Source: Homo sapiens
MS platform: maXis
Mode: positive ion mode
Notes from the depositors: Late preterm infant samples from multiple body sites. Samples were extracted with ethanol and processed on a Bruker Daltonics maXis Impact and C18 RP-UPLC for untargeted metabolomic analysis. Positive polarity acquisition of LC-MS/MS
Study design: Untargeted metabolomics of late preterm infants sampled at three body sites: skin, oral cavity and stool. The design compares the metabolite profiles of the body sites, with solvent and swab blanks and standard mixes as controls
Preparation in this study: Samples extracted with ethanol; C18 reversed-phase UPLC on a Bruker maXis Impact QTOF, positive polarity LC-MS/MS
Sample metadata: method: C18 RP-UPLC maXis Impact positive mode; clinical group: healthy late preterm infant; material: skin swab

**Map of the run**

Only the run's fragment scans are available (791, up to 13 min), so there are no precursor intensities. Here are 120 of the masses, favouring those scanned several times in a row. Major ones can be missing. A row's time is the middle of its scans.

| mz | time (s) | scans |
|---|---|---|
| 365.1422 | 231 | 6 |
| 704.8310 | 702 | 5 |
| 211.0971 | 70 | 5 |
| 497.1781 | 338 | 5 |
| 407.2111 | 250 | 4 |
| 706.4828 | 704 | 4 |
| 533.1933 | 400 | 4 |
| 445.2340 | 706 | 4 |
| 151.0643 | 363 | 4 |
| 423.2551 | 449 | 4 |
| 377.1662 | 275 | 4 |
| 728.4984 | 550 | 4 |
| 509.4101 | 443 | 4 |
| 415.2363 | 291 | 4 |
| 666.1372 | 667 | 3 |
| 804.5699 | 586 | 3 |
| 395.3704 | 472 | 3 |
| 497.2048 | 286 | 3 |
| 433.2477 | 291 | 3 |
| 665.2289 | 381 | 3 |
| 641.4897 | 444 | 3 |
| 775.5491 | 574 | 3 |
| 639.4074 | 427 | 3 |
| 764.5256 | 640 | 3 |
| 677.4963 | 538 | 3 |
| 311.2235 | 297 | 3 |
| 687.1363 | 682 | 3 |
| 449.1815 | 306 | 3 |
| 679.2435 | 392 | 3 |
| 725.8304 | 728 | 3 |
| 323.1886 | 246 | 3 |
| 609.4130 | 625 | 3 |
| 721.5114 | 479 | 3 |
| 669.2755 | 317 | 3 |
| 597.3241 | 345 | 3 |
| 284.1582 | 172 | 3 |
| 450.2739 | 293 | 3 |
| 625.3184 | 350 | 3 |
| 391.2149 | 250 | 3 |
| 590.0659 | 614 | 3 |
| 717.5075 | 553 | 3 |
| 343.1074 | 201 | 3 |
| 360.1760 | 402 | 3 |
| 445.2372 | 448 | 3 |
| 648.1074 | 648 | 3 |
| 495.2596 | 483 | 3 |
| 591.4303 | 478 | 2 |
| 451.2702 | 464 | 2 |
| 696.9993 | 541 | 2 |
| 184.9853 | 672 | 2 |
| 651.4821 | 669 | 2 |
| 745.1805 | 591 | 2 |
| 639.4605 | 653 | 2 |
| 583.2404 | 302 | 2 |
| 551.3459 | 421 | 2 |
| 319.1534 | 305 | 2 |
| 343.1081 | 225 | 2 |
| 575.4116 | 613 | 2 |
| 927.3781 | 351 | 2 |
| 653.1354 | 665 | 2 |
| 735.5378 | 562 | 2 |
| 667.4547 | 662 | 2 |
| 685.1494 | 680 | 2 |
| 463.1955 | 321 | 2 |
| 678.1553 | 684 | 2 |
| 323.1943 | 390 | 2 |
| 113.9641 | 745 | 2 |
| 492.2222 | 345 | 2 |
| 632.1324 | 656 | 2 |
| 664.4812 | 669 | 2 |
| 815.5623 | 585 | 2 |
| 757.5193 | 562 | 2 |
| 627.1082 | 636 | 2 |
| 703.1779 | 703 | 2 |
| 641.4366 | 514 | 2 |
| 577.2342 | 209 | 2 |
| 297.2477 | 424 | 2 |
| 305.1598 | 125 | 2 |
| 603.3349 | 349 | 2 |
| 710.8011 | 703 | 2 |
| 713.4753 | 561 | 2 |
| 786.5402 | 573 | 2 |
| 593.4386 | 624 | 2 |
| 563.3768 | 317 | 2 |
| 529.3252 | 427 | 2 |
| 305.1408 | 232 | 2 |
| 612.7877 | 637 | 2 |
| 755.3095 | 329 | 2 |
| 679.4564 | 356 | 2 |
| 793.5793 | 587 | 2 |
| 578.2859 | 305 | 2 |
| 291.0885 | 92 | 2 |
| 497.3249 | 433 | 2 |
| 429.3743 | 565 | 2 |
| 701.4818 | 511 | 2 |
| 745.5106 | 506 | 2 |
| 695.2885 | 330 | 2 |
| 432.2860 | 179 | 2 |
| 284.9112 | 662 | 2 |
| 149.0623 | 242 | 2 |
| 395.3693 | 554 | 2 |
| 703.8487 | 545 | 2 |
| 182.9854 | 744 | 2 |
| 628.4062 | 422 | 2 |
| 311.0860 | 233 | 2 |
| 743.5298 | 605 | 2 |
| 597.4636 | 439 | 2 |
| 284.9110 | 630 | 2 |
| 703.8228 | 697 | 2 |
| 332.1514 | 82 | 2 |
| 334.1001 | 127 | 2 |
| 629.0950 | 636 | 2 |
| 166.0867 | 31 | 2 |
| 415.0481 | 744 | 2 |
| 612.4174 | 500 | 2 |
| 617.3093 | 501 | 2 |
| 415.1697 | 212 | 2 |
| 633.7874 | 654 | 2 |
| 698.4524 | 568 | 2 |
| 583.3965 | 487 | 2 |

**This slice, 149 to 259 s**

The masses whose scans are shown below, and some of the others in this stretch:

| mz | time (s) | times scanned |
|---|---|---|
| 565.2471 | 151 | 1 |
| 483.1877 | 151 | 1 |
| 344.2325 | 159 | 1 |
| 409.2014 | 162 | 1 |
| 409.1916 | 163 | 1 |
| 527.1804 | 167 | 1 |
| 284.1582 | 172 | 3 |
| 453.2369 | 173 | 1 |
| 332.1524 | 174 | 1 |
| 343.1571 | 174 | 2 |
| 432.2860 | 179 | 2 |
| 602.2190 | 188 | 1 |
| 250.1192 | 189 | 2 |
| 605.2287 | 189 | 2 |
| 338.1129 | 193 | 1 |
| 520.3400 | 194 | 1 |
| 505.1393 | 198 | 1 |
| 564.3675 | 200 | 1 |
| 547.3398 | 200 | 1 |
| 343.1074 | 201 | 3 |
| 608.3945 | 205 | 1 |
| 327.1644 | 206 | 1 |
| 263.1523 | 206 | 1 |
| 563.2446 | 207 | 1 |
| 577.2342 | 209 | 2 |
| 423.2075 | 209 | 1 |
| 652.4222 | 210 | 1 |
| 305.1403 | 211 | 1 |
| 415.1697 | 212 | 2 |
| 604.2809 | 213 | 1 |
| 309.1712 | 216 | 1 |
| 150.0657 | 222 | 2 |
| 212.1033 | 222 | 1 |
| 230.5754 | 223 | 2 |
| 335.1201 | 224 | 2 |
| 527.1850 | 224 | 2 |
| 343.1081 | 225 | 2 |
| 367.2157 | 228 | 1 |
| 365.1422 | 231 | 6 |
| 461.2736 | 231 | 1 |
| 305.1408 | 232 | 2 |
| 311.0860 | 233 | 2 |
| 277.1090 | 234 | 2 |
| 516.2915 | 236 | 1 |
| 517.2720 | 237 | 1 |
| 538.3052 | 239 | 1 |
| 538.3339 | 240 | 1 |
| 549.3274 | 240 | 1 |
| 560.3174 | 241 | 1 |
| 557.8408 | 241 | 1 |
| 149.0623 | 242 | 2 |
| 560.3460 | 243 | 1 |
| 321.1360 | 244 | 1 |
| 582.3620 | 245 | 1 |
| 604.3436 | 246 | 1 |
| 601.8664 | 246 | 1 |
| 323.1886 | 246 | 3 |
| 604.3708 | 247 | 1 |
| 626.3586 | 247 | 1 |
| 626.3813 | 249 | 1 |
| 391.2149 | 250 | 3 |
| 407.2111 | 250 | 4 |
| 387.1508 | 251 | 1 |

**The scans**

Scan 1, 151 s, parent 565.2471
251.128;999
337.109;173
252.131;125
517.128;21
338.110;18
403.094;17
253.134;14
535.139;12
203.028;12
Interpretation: Ion formula probably C30H38NaO9+. Estimated probability 0.57.

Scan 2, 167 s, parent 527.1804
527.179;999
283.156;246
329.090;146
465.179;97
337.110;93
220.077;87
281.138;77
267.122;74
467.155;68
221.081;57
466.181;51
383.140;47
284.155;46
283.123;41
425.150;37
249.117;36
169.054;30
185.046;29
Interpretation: C22H32NaO13+; most likely C22H32O13 as [M+Na]+. No structure assigned. Estimated probability 0.86. Class: Saccharolipids. A better scan would help confirm this.
Possible structures for C22H32O13 [M+Na]+ (probability): COc1cc(CC(O)CO)ccc1OC1OC(COC(=O)CC(C)(O)CC(=O)O)C(O)C(O)C1O (in silico) 0.13; none of these 0.87
Peak assignments: 185.046 C8H9O5+; 283.156 C15H23O5+; 329.090 C14H17O9+ (C8H15NaO4 lost); 465.179 C21H30NaO10+ (CH2O3 lost); 527.179 C22H32NaO13+ precursor

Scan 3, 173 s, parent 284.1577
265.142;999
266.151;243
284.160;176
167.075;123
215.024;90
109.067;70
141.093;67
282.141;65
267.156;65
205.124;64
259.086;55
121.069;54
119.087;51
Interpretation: Ion formula probably C15H23O5+. The selected precursor is its M+1 isotope peak. Estimated probability 0.52.

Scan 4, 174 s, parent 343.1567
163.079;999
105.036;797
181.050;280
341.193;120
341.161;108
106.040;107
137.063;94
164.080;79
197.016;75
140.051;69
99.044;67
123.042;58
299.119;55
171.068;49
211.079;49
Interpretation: [M+H]+ of C20H22O5; best candidate, uncertain: Di(propylene glycol) dibenzoate, CC(COCC(C)OC(=O)c1ccccc1)OC(=O)c1ccccc1. Some main peaks are unassigned, so the spectrum may be mixed.

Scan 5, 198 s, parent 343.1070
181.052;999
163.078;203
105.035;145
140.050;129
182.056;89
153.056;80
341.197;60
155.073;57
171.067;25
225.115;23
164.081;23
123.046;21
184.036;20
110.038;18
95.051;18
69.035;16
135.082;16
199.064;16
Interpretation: Ion formula C15H19O9+; adduct and structure open. A better scan would help confirm this. Some main peaks are unassigned, so the spectrum may be mixed.

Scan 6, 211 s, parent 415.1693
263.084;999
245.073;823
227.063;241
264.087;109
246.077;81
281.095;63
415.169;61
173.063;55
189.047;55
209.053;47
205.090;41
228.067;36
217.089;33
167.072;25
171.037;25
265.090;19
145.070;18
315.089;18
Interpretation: Tentative formulas, best first: C22H27N2O4S+, score 0.41.

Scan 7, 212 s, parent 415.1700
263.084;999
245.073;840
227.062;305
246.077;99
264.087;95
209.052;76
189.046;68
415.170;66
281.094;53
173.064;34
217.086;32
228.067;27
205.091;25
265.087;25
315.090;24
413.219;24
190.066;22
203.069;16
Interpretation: Tentative formulas, best first: C22H27N2O4S+, score 0.44.

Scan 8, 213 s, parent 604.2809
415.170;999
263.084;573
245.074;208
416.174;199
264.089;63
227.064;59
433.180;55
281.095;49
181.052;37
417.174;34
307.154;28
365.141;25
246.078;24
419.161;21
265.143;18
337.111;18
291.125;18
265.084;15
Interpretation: C30H39N5NaO7+; most likely C30H39N5O7 as [M+Na]+. No structure assigned. Another ion of the same compound would help confirm this. Estimated probability 0.73.

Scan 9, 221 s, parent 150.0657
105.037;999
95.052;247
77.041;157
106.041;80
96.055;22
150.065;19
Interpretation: C7H8N3O+; most likely C7H7N3O as [M+H]+. No structure assigned. Some main peaks are unassigned, so the spectrum may be mixed.

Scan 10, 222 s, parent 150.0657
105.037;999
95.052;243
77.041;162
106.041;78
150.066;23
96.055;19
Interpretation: C7H8N3O+; most likely C7H7N3O as [M+H]+. No structure assigned. Some main peaks are unassigned, so the spectrum may be mixed.

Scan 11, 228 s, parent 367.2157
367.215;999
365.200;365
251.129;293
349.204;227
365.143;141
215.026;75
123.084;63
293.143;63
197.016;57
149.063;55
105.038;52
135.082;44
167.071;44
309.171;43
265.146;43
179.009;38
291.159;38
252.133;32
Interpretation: Ion formula probably C20H31O6+.

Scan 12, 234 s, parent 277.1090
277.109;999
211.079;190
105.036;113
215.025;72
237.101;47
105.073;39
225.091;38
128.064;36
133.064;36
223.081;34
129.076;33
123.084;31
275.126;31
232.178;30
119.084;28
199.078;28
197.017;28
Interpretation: Ion formula probably C15H17O5+. A better scan would help confirm this.

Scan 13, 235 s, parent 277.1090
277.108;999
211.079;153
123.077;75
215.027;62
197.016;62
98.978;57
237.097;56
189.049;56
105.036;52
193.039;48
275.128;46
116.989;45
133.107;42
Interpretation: Ion formula probably C15H17O5+. A better scan would help confirm this.

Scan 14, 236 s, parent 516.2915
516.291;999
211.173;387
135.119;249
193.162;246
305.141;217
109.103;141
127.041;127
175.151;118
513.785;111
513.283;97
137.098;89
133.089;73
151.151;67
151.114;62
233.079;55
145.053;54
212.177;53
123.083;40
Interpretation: Fragments with one fitting formula: 135.119 C10H15+.

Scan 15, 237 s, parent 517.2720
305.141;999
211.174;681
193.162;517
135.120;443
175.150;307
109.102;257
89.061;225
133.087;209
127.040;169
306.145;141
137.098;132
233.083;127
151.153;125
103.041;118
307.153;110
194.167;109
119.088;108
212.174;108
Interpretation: Neutral losses: C12H20O10 to 193.162. Fragments with one fitting formula: 109.102 C8H13+, 89.061 C4H9O2+. Often a marker: 89.061 (polyethylene glycol unit); isomers are possible.

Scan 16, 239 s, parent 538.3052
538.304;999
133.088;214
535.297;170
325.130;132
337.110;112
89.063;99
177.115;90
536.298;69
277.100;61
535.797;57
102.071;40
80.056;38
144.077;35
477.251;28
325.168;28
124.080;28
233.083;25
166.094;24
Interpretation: Ion formula probably C26H45NNaO9+. Another ion of the same compound would help confirm this.

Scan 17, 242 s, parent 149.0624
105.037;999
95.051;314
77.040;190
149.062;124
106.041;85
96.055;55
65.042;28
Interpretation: Tentative formulas, best first: C6H13O2S+, score 0.51. If C6H13O2S+: fragments: 105.037 C4H9OS+, 95.051 C6H7O+.

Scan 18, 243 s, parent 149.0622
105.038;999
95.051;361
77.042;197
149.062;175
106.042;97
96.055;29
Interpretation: Tentative formulas, best first: C6H13O2S+, score 0.28.

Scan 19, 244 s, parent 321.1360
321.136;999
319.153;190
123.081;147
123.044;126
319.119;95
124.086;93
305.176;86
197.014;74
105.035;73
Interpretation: Ion formula probably C17H21O6+. A better scan would help confirm this.

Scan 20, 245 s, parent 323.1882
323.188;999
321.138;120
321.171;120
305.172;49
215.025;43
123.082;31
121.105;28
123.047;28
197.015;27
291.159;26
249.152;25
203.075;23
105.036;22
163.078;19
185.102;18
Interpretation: Ion formula probably C18H27O5+. A better scan would help confirm this.

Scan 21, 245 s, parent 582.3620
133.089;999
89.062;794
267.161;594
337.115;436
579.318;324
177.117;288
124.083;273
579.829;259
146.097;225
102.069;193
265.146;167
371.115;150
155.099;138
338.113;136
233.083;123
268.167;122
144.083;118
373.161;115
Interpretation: Ion formula probably C38H48NO4+. Another ion of the same compound would help confirm this.

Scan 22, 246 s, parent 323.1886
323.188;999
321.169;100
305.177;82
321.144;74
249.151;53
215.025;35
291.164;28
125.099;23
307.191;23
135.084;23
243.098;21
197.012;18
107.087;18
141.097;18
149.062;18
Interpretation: Ion formula probably C18H27O5+. A better scan would help confirm this.

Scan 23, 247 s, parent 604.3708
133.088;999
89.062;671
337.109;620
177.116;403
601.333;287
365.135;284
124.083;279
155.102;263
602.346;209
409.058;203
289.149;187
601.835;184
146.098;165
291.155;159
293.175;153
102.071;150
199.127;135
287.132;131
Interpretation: Fragments with one fitting formula: 89.062 C4H9O2+. Often a marker: 89.062 (polyethylene glycol unit); isomers are possible.

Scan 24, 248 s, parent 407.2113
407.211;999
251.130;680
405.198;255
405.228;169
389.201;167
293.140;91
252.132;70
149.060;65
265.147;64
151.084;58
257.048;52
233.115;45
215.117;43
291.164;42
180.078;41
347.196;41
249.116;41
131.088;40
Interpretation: Ion formula probably C22H31O7+. A better scan would help confirm this. Estimated probability 0.79.
Peak assignments: 149.060 C9H9O2+; 233.115 C14H17O3+ (C8H14O4 lost); 249.116 C14H17O4+ (C8H14O3 lost); 251.130 C14H19O4+ (C8H12O3 lost); 265.147 C15H21O4+ (C7H10O3 lost); 293.140 C16H21O5+ (C6H10O2 lost); 389.201 C22H29O6+ (H2O lost); 407.211 C22H31O7+ precursor

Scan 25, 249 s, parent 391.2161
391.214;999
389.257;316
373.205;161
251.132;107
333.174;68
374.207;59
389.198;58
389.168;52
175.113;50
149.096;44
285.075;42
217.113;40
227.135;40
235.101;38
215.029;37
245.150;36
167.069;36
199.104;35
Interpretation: Ion formula probably C22H31O6+. A better scan would help confirm this.

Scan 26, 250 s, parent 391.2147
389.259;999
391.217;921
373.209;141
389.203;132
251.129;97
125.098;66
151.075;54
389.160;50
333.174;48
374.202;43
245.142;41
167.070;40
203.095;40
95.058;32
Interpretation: Ion formula probably C22H31O6+. A better scan would help confirm this.

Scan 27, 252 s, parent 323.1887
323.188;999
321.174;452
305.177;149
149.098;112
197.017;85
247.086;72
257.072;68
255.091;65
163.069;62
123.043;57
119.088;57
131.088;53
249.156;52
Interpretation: Ion formula probably C18H27O5+. A better scan would help confirm this.

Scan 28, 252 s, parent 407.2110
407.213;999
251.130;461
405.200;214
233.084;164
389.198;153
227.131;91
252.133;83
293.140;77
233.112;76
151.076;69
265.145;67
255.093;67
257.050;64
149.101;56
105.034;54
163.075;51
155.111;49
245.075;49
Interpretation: Neutral losses: H2O to 389.198. Tentative formulas, best first: C20H31N4O3S+, score 0.08.

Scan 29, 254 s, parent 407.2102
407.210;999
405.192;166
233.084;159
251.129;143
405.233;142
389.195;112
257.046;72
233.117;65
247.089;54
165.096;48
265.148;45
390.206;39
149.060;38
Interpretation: Ion formula probably C22H31O7+. A better scan would help confirm this. Estimated probability 0.79.
Peak assignments: 149.060 C9H9O2+; 233.084 C13H13O4+ (C9H18O3 lost); 233.117 C14H17O3+ (C8H14O4 lost); 251.129 C14H19O4+ (C8H12O3 lost); 389.195 C22H29O6+ (H2O lost); 407.210 C22H31O7+ precursor

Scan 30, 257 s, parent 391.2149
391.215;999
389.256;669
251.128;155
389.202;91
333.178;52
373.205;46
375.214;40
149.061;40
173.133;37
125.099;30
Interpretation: Ion formula probably C22H31O6+. A better scan would help confirm this.

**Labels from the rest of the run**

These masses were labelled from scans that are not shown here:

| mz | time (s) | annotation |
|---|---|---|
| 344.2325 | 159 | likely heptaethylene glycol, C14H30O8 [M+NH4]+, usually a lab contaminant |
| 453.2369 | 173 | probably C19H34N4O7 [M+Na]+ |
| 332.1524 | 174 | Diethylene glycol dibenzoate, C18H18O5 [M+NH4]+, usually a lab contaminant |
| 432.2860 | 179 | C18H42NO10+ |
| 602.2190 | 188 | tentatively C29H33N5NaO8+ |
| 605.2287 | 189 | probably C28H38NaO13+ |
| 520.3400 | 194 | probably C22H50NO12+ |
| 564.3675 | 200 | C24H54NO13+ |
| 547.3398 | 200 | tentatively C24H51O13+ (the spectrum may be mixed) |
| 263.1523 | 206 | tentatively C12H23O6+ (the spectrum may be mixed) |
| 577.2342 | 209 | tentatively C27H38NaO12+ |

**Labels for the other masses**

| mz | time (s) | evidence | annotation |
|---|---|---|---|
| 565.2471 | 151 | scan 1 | tentatively C30H38NaO9+ |
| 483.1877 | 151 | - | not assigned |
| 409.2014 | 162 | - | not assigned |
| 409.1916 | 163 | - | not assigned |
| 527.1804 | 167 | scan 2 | probably C22H32O13 [M+Na]+ |
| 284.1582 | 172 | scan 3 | perhaps an isotope peak of C15H23O5+ |
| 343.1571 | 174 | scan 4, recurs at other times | tentatively Di(propylene glycol) dibenzoate, C20H22O5 [M+H]+ (the spectrum may be mixed), usually a lab contaminant (perhaps background, or a peak's tail) |
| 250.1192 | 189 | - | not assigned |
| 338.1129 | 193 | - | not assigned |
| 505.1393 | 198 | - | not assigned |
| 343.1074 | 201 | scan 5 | probably C15H19O9+ (the spectrum may be mixed) |
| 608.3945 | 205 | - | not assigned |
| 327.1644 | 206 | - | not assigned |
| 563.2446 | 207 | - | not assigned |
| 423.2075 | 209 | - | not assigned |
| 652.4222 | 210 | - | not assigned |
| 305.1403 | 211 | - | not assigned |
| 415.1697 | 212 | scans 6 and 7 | not assigned |
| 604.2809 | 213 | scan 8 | probably C30H39N5O7 [M+Na]+ |
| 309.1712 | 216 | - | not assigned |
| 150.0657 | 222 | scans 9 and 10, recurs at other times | probably C7H7N3O [M+H]+ (the spectrum may be mixed) (perhaps background, or a peak's tail) |
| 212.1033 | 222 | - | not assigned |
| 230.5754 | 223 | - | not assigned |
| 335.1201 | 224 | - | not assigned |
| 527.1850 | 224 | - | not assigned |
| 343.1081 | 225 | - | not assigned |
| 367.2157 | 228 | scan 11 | tentatively C20H31O6+ |
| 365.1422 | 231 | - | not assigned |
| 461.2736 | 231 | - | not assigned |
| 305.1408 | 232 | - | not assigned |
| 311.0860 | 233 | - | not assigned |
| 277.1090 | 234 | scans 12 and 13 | tentatively C15H17O5+ |
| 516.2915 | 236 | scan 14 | not assigned |
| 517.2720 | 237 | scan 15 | not assigned |
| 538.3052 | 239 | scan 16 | tentatively C26H45NNaO9+ |
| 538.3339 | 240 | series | probably a PEG-type polymer or detergent, one of a series with steps of C2H4O |
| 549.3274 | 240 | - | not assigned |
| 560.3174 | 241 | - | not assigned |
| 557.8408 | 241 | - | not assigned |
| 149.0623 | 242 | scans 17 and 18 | not assigned |
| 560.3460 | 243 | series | probably a PEG-type polymer or detergent, one of a series with steps of C2H4O |
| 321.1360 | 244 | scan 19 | tentatively C17H21O6+ |
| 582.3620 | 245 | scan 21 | tentatively C38H48NO4+, in a PEG-type series, so probably a contaminant |
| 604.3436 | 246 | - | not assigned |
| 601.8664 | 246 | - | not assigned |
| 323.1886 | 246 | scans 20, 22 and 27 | tentatively C18H27O5+ |
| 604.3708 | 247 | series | probably a PEG-type polymer or detergent, one of a series with steps of C2H4O |
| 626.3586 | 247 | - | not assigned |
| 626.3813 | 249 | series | probably a PEG-type polymer or detergent, one of a series with steps of C2H4O |
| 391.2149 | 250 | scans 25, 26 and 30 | tentatively C22H31O6+ |
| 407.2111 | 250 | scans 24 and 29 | tentatively C22H31O7+ |
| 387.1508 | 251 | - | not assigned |